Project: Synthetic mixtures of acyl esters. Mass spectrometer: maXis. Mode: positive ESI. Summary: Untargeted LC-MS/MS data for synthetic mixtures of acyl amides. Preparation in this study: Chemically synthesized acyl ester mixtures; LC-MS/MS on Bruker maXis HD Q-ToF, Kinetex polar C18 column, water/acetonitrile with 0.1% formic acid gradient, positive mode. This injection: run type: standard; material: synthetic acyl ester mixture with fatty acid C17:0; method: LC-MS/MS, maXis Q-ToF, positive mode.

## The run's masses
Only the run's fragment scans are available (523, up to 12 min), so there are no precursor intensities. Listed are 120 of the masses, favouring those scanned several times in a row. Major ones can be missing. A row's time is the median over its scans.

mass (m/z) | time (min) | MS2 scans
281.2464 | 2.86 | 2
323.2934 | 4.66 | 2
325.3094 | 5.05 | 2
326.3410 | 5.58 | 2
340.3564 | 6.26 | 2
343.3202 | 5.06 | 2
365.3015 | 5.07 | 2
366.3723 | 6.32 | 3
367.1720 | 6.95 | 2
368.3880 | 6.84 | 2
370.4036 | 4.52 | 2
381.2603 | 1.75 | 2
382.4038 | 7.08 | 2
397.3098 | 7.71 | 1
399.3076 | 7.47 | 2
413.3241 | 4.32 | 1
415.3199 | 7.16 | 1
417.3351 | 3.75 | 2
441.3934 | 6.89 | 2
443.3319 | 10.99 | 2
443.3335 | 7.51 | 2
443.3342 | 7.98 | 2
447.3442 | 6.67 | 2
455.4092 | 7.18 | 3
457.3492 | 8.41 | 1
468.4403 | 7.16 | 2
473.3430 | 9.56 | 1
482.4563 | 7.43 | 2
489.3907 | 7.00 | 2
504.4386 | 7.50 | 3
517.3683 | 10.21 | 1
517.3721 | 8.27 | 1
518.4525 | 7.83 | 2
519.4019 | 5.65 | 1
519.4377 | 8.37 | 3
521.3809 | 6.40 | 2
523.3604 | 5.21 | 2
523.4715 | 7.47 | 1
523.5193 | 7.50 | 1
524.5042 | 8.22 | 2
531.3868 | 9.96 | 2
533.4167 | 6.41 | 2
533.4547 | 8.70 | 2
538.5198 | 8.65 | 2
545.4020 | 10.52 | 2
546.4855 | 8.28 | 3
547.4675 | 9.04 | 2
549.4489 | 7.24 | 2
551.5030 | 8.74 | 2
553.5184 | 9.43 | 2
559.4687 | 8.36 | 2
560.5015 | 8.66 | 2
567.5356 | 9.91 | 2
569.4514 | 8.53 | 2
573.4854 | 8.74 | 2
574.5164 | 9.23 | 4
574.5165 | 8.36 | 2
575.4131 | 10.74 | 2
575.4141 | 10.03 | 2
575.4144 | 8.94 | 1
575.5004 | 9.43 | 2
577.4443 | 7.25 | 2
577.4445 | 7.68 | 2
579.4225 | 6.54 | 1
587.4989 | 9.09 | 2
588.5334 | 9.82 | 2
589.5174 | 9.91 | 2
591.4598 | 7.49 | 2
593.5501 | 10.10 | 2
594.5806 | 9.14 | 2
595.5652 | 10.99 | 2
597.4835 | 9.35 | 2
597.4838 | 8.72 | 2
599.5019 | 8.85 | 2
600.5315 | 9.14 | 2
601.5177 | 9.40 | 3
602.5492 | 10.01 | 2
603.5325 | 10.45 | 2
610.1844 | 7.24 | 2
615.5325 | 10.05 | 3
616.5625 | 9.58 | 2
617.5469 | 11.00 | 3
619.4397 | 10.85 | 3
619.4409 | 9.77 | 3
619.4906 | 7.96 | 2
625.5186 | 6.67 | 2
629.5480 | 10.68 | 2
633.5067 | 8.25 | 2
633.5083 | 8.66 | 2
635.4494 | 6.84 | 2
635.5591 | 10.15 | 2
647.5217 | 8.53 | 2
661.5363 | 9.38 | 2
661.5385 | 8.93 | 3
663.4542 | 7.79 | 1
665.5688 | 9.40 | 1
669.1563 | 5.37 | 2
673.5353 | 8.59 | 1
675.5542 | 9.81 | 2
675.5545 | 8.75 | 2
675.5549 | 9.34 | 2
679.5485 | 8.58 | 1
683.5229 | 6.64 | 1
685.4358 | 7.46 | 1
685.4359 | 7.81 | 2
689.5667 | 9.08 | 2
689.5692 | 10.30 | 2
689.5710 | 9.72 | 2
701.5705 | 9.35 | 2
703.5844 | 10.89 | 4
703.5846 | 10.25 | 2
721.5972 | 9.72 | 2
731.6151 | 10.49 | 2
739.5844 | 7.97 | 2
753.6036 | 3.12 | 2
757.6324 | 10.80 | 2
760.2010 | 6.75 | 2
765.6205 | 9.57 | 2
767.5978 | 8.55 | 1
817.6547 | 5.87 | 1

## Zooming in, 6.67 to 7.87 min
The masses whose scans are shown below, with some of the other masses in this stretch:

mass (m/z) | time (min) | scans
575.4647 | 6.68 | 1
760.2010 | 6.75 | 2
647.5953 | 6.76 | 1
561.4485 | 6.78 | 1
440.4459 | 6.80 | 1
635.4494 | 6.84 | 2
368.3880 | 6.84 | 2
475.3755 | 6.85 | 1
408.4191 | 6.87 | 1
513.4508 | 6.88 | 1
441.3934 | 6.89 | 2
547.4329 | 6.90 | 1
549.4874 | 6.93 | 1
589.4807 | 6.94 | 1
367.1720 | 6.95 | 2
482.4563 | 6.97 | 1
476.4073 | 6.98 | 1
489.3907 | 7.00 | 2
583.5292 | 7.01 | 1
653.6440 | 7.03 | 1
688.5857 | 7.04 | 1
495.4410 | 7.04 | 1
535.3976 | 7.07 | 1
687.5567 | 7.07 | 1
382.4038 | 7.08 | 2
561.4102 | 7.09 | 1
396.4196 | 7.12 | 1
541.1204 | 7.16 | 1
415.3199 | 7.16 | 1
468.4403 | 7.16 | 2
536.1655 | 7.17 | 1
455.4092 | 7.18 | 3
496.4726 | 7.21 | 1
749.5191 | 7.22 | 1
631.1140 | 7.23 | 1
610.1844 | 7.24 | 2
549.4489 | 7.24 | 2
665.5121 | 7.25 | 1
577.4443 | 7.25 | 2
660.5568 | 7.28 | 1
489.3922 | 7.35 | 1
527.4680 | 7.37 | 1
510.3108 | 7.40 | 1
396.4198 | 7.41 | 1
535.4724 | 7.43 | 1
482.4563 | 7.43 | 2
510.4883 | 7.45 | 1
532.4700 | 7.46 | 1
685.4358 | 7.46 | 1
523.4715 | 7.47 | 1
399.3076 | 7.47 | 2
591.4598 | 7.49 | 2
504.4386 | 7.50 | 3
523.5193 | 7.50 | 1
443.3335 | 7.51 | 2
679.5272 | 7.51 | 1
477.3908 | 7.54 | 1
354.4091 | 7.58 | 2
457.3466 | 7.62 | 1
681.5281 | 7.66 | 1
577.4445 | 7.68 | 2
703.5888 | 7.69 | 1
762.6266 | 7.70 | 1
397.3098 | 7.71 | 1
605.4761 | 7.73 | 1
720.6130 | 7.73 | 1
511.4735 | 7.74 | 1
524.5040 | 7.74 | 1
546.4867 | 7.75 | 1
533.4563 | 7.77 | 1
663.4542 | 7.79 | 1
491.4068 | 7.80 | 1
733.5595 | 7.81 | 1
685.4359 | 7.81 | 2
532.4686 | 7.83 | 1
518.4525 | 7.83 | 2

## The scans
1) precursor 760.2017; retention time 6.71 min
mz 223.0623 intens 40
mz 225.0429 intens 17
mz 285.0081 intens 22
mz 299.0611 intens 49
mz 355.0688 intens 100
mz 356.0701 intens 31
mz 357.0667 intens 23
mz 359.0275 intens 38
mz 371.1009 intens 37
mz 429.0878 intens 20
Likely siloxane background ion. Estimated probability 0.95.

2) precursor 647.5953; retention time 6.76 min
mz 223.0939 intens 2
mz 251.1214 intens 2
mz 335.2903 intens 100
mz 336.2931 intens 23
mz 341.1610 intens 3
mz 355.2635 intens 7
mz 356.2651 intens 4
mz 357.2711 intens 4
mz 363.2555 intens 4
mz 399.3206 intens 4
Ion formula probably C40H80NaO4+. Estimated probability 0.77.

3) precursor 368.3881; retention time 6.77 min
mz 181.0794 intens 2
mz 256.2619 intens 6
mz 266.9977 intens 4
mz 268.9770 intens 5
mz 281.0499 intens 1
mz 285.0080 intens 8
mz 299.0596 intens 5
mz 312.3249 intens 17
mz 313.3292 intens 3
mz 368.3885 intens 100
Ion formula probably C24H50NO+.

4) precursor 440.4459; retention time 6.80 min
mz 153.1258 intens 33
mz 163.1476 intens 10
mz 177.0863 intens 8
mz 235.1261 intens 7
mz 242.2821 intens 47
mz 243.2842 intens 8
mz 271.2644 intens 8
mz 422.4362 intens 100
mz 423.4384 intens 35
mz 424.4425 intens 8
Ion formula probably C28H58NO2+. Estimated probability 0.80.
Peak formulas, by exact mass:
  153.1258 C10H17O+
  163.1476 C12H19+
  242.2821 C16H36N+
  422.4362 C28H56NO+ loss of H2O

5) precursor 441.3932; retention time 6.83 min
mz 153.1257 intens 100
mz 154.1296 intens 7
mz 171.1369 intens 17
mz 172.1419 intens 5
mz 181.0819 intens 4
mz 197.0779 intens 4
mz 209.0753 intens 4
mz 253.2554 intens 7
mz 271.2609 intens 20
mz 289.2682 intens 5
Likely formula C27H52O4 ([M+H]+, ion C27H53O4+). Estimated probability 0.97.
Chance of each structure for C27H52O4 [M+H]+:
  3-heptadecanoyloxydecanoic acid, CCCCCCCCCCCCCCCCC(=O)OC(CCCCCCC)CC(=O)O, p=10%
  7-heptadecanoyloxydecanoic acid, CCCCCCCCCCCCCCCCC(=O)OC(CCC)CCCCCC(=O)O, p=7%
  other, p=83%
Peak formulas, by exact mass:
  153.1257 C10H17O+
  171.1369 C10H19O2+
  271.2609 C17H35O2+

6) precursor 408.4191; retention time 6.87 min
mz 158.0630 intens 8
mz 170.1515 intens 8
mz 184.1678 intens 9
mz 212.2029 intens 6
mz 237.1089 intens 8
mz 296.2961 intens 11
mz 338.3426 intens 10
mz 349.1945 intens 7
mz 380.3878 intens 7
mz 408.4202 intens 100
The ion is C27H54NO+. A better scan would help confirm this.

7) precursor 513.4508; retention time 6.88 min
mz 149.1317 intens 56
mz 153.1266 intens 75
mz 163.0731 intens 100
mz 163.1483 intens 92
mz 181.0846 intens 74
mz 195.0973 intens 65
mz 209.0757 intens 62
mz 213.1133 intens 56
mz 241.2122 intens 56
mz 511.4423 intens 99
Ion formula probably C31H61O5+. Estimated probability 0.54.
Peak formulas, by exact mass:
  149.1317 C11H17+
  153.1266 C10H17O+
  163.0731 C10H11O2+
  163.1483 C12H19+
  181.0846 C10H13O3+
  241.2122 C15H29O2+

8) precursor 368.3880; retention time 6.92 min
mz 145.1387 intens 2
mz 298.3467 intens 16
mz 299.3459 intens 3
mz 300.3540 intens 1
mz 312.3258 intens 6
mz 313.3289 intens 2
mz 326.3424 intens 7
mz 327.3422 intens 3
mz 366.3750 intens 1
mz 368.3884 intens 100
Likely formula C24H49NO ([M+H]+, ion C24H50NO+). Estimated probability 0.81.
Peak formulas, by exact mass:
  298.3467 C20H44N+ loss of C4H6O
  312.3258 C20H42NO+ loss of C4H8
  368.3884 C24H50NO+ precursor

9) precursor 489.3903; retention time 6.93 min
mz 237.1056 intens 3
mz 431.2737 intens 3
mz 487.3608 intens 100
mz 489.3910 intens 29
The ion is C29H54NaO4+. Another ion of the same compound would help confirm this. Much of the strong signal is not assigned to this ion.

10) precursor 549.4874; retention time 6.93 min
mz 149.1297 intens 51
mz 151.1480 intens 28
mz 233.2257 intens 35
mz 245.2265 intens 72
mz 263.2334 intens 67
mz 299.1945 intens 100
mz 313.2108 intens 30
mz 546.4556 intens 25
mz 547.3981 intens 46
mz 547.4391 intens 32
The ion is C35H65O4+. Estimated probability 0.97.
Peak formulas, by exact mass:
  149.1297 C11H17+
  151.1480 C11H19+
  233.2257 C17H29+
  245.2265 C18H29+
  263.2334 C18H31O+

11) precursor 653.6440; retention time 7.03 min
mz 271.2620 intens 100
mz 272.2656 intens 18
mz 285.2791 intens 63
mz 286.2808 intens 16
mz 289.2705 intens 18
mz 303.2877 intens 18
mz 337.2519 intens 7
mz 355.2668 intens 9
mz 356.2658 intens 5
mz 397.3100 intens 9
Ion formula probably C42H85O4+. Estimated probability 0.59.
Peak formulas, by exact mass:
  271.2620 C17H35O2+
  285.2791 C18H37O2+
  289.2705 C17H37O3+
  303.2877 C18H39O3+

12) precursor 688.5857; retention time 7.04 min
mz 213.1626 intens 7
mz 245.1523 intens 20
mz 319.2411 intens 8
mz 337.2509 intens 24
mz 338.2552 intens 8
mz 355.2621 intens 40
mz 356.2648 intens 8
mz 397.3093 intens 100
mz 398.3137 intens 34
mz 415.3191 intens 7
Ion formula probably C43H78NO5+. Estimated probability 0.55.
Peak formulas, by exact mass:
  213.1626 C16H21+
  245.1523 C16H21O2+
  319.2411 C24H31+
  337.2509 C24H33O+
  355.2621 C24H35O2+
  415.3191 C27H43O3+

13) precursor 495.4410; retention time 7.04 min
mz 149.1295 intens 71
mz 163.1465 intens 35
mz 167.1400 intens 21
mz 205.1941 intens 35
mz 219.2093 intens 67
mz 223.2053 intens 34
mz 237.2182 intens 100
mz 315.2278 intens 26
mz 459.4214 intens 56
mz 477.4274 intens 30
The ion is C31H59O4+. Estimated probability 1.00. Likely class: Fatty Acyls.
Peak formulas, by exact mass:
  163.1465 C12H19+
  167.1400 C11H19O+
  205.1941 C15H25+
  219.2093 C16H27+
  223.2053 C15H27O+
  237.2182 C16H29O+
  477.4274 C31H57O3+ loss of H2O

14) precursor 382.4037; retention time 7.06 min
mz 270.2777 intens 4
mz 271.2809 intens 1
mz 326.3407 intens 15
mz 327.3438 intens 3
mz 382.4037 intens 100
Likely formula C25H51NO ([M+H]+, ion C25H52NO+). Estimated probability 0.94.
Peak formulas, by exact mass:
  270.2777 C17H36NO+
  326.3407 C21H44NO+ loss of C4H8
  382.4037 C25H52NO+ precursor

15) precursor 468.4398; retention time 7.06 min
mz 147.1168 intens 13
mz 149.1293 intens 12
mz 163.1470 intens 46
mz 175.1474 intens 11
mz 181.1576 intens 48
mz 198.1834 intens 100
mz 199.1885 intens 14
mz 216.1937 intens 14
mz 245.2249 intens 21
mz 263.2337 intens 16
Ion formula probably C29H58NO3+. Estimated probability 0.55.
Peak formulas, by exact mass:
  147.1168 C11H15+
  163.1470 C12H19+
  175.1474 C13H19+
  181.1576 C12H21O+
  198.1834 C12H24NO+
  216.1937 C12H26NO2+
  245.2249 C18H29+

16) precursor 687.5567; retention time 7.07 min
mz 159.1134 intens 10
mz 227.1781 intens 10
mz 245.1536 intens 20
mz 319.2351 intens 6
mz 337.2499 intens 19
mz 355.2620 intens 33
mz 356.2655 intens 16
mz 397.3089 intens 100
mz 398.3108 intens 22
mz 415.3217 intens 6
Likely formula C43H74O6 ([M+H]+, ion C43H75O6+). Estimated probability 0.97.
Chance of each structure for C43H74O6 [M+H]+:
  CCCCCCCCCC=CCCCCCCCC(=O)OC1CCC2(C)C(C1)CC(O)C1C2CC(O)C2(C)C(C(C)CCC(=O)O)CCC12 (in silico), p=8%
  CCCCCCC=CCCCCCCCC(=O)OC1CCC2(C)C(C1)CC(O)C1C2CC(O)C2(C)C(C(C)CCC(=O)OC(C)C)CCC12 (in silico), p=5%
  other, p=87%
Peak formulas, by exact mass:
  227.1781 C17H23+
  245.1536 C16H21O2+
  337.2499 C24H33O+
  355.2620 C24H35O2+
  397.3089 C27H41O2+

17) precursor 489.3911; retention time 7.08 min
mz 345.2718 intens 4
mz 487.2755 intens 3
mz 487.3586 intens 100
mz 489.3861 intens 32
The ion is C29H54NaO4+. Another ion of the same compound would help confirm this. Much of the strong signal is not assigned to this ion.

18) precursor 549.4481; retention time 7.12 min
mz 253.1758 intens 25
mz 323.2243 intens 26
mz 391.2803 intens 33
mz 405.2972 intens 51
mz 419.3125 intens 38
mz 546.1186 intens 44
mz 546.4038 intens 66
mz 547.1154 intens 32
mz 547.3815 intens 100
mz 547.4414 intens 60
Ion formula probably C32H62NaO5+. Another ion of the same compound would help confirm this.

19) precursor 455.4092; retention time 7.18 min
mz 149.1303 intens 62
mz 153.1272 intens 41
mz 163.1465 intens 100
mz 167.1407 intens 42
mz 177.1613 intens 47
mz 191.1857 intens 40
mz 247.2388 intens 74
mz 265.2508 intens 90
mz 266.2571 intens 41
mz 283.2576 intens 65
Likely formula C28H54O4 ([M+H]+, ion C28H55O4+). Estimated probability 0.95. Likely class: Fatty Acyls.
Chance of each structure for C28H54O4 [M+H]+:
  2-hexanoyloxydocosanoic acid, CCCCCCCCCCCCCCCCCCCCC(OC(=O)CCCCC)C(=O)O, p=13%
  2-tetradecanoyloxytetradecanoic acid, CCCCCCCCCCCCCC(=O)OC(CCCCCCCCCCCC)C(=O)O, p=3%
  other, p=84%
Peak formulas, by exact mass:
  149.1303 C11H17+
  153.1272 C10H17O+
  163.1465 C12H19+
  167.1407 C11H19O+
  177.1613 C13H21+
  247.2388 C18H31+
  265.2508 C18H33O+

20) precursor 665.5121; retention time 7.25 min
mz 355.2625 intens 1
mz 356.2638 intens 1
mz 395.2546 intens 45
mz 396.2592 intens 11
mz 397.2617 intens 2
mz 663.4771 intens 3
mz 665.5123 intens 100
Likely formula C41H70O5 ([M+Na]+, ion C41H70NaO5+). Another ion of the same compound would help confirm this. Estimated probability 0.75.
Peak formulas, by exact mass:
  395.2546 C24H36NaO3+
  665.5123 C41H70NaO5+ precursor

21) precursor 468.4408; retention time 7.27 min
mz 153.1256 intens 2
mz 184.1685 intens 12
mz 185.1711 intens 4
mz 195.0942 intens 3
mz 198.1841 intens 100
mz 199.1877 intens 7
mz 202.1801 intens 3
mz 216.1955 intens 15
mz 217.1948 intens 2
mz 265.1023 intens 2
Ion formula probably C29H58NO3+. Estimated probability 0.74.
Peak formulas, by exact mass:
  184.1685 C11H22NO+
  198.1841 C12H24NO+
  216.1955 C12H26NO2+

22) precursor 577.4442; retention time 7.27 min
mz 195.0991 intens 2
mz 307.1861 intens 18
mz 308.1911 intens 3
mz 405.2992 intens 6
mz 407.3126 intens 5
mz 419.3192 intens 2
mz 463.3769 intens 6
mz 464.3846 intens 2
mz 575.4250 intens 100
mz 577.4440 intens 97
Ion formula probably C35H61O6+.

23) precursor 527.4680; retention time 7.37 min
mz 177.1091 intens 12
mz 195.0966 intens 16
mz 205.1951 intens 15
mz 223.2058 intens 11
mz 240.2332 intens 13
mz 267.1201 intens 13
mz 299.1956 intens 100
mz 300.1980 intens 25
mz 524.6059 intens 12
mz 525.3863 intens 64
Ion formula probably C32H63O5+. Another ion of the same compound would help confirm this. Much of the strong signal is not assigned to this ion.

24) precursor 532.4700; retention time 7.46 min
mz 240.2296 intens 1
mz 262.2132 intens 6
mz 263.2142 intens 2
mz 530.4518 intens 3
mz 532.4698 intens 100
Ion formula probably C32H63NNaO3+. Another ion of the same compound would help confirm this. Estimated probability 0.85.
Peak formulas, by exact mass:
  240.2296 C15H30NO+
  532.4698 C32H63NNaO3+ precursor

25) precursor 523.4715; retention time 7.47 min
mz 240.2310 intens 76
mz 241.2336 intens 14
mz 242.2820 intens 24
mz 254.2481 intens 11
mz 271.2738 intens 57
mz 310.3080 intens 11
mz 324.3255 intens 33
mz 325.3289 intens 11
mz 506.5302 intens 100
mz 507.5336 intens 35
Ion formula probably C33H63O4+. A better scan would help confirm this. Much of the strong signal is not assigned to this ion.

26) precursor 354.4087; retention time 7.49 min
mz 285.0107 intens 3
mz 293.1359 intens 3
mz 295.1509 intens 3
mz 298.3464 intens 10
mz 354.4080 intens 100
The ion is C24H52N+. Estimated probability 0.92.
Peak formulas, by exact mass:
  298.3464 C20H44N+ loss of C4H8
  354.4080 C24H52N+ precursor

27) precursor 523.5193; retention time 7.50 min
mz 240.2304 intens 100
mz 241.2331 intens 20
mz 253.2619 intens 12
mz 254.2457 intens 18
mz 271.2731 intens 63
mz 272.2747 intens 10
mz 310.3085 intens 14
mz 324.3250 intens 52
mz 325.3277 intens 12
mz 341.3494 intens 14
Formula candidates: C33H67N2O2+, score 0.36. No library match.

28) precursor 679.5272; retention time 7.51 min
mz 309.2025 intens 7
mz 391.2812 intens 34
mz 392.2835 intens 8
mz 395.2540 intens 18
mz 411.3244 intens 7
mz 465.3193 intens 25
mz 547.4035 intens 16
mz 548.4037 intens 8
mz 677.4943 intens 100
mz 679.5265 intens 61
Ion formula probably C42H72NaO5+. Another ion of the same compound would help confirm this.

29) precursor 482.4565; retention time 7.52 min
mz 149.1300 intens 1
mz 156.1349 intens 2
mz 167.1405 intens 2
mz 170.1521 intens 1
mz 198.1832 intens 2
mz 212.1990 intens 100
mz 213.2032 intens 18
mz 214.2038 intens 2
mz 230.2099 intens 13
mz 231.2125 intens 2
[M+H]+ of C30H59NO3; a weak lead is [(3R)-1-amino-1-oxotetradecan-3-yl] hexadecanoate, CCCCCCCCCCCCCCCC(=O)OC(CCCCCCCCCCC)CC(N)=O or something close to it. Estimated probability 0.51.
Peak formulas, by exact mass:
  212.1990 C13H26NO+
  230.2099 C13H28NO2+

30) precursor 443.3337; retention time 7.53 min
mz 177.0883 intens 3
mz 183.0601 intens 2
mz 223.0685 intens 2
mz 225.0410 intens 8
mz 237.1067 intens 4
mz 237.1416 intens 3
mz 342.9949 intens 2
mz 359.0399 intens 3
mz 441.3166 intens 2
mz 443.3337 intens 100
Likely siloxane background ion. A better scan would help confirm this. Estimated probability 0.93.

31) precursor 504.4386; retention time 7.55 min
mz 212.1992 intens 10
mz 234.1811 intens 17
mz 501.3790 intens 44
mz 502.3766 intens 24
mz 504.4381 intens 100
Elutes with scan 29, and together they fit one molecule, C30H59NO3, as [M+H]+ there and [M+Na]+ here. The ion is then C30H59NNaO3+.

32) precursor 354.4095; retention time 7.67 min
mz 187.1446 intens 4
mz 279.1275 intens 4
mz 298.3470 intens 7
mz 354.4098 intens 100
Ion formula probably C24H52N+. A better scan would help confirm this.

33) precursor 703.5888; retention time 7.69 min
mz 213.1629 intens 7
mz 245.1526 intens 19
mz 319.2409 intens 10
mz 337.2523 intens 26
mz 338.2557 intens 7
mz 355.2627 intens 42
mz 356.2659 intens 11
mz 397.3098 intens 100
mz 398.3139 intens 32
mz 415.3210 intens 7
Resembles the [M+H]+ spectrum of cholic acid-C17:0 (CCCCCCCCCCCCCCCCC(=O)OC1CCC2(C)C(C1)CC(O)C1C2CC(O)C2(C)C(C(C)CCC(=O)O)CCC12, m/z 661.5402); the precursor differs by +C3H6. (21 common, 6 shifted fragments) That gives C44H78O6 ([M+H]+). Probably C3H6 more (longer chain); the site is not known. The scaffold is a hypothesis.
Peak formulas, by exact mass:
  213.1629 C16H21+
  245.1526 C16H21O2+
  319.2409 C24H31+
  355.2627 C24H35O2+
  415.3210 C27H43O3+

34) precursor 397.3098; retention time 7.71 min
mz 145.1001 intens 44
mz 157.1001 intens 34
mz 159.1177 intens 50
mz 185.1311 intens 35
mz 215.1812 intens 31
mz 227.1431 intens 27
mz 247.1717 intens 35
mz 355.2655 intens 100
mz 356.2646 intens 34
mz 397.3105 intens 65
Fragments with one fitting formula: 157.1001 C12H13+, 145.1001 C11H13+. No formula scored well. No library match.

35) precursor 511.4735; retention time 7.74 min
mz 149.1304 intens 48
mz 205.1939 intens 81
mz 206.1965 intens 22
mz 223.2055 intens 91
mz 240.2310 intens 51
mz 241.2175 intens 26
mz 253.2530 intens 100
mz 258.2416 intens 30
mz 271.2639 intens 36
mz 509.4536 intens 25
Neutral formula C32H62O4 ([M+H]+); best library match 15-hydroxy pentadecanoic acid-C17:0, SMILES CCCCCCCCCCCCCCCCC(=O)OCCCCCCCCCCCCCCC(=O)O. Chain, branch and double-bond positions are not determined.
Peak formulas, by exact mass:
  149.1304 C11H17+
  205.1939 C15H25+
  223.2055 C15H27O+

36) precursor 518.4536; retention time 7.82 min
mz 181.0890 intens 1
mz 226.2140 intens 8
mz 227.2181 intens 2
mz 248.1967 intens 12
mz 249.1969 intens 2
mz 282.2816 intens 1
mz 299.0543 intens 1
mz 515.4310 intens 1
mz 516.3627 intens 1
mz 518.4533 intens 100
Likely formula C31H61NO3 ([M+Na]+, ion C31H61NNaO3+). Another ion of the same compound would help confirm this. Estimated probability 0.74.
Peak formulas, by exact mass:
  226.2140 C14H28NO+
  518.4533 C31H61NNaO3+ precursor

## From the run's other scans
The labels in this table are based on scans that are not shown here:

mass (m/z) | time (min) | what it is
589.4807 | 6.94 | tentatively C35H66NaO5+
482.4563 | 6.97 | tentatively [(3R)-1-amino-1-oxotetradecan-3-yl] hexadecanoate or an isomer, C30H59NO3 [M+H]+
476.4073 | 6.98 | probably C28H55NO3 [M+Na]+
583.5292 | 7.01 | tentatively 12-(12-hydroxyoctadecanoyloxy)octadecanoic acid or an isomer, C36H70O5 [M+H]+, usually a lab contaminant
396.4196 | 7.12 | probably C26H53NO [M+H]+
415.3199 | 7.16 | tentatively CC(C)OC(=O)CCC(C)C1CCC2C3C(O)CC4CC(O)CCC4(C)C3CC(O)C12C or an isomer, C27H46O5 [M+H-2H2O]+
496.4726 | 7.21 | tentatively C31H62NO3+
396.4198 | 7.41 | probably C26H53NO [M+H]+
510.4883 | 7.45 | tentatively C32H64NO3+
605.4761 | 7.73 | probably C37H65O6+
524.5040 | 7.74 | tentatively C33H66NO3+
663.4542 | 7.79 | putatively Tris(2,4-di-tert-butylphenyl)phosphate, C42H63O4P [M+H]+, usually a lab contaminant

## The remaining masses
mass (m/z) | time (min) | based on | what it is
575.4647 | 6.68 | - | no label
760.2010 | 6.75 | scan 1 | probably a siloxane background ion
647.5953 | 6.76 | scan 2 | tentatively C40H80NaO4+
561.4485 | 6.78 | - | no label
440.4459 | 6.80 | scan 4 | tentatively C28H58NO2+
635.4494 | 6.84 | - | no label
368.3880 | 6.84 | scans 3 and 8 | probably C24H49NO [M+H]+
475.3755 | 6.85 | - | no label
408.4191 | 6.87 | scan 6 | probably C27H54NO+
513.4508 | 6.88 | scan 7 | tentatively C31H61O5+
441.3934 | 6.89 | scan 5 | probably C27H52O4 [M+H]+
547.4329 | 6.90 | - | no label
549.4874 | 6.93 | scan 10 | C35H65O4+
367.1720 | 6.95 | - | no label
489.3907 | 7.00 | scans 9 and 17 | probably C29H54NaO4+ (the spectrum may be mixed)
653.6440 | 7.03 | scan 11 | tentatively C42H85O4+
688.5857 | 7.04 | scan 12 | tentatively C43H78NO5+
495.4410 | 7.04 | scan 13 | C31H59O4+
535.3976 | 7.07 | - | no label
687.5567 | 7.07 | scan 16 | probably C43H74O6 [M+H]+
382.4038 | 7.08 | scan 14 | probably C25H51NO [M+H]+
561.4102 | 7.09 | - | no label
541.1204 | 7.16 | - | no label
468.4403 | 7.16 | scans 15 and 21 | tentatively C29H58NO3+
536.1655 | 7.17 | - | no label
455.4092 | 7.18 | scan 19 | probably C28H54O4 [M+H]+
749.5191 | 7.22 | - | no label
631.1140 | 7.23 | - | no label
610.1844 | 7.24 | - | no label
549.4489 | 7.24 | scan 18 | tentatively C32H62NaO5+
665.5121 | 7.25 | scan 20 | probably C41H70O5 [M+Na]+
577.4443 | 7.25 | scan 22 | tentatively C35H61O6+
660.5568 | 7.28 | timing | probably [M+NH4]+ of the molecule that gives 665.5121 (C41H70O5)
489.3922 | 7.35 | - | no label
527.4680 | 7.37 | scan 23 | tentatively C32H63O5+ (the spectrum may be mixed)
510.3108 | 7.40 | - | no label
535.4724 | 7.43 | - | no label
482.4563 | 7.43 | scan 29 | tentatively [(3R)-1-amino-1-oxotetradecan-3-yl] hexadecanoate or an isomer, C30H59NO3 [M+H]+
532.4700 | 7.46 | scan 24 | tentatively C32H63NNaO3+
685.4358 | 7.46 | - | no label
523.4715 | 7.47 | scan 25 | tentatively C33H63O4+ (the spectrum may be mixed)
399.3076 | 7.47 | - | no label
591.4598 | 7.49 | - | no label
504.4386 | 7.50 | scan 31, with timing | probably [M+Na]+ of the molecule that gives 482.4563 (C30H59NO3)
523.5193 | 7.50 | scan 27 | no label
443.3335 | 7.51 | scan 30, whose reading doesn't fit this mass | no label
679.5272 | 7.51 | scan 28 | tentatively C42H72NaO5+
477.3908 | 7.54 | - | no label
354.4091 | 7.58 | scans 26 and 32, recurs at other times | C24H52N+ (perhaps background, or a peak's tail)
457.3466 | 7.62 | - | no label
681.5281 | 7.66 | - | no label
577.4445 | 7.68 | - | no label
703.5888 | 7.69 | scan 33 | probably C44H78O6 [M+H]+
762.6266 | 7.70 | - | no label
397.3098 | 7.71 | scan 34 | no label
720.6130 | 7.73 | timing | probably [M+NH4]+ of the molecule that gives 703.5888 (C44H78O6)
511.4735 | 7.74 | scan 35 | putatively 15-hydroxy pentadecanoic acid-C17:0 or an isomer, C32H62O4 [M+H]+
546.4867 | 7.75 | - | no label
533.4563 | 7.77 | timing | probably [M+Na]+ of the molecule that gives 511.4735 (putatively 15-hydroxy pentadecanoic acid-C17:0 or an isomer)
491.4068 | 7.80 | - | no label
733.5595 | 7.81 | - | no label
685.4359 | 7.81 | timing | probably [M+Na]+ of the molecule that gives 663.4542 (putatively Tris(2,4-di-tert-butylphenyl)phosphate), usually a lab contaminant
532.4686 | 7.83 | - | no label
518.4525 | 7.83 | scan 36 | probably C31H61NO3 [M+Na]+

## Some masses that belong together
- At 7.25 min, 2 masses probably come from one molecule, C41H70O5: 665.5121 [M+Na]+ and 660.5568 [M+NH4]+.
- At 7.43 min, 2 masses probably come from one molecule, tentatively [(3R)-1-amino-1-oxotetradecan-3-yl] hexadecanoate or an isomer (C30H59NO3): 482.4563 [M+H]+ and 504.4386 [M+Na]+.
- At 7.69 min, 2 masses probably come from one molecule, C44H78O6: 703.5888 [M+H]+ and 720.6130 [M+NH4]+.
- At 7.74 min, 2 masses probably come from one molecule, putatively 15-hydroxy pentadecanoic acid-C17:0 or an isomer (C32H62O4): 511.4735 [M+H]+ and 533.4563 [M+Na]+.
- At 7.79 min, 2 masses probably come from one molecule, putatively Tris(2,4-di-tert-butylphenyl)phosphate (C42H63O4P), usually a lab contaminant: 663.4542 [M+H]+ and 685.4359 [M+Na]+.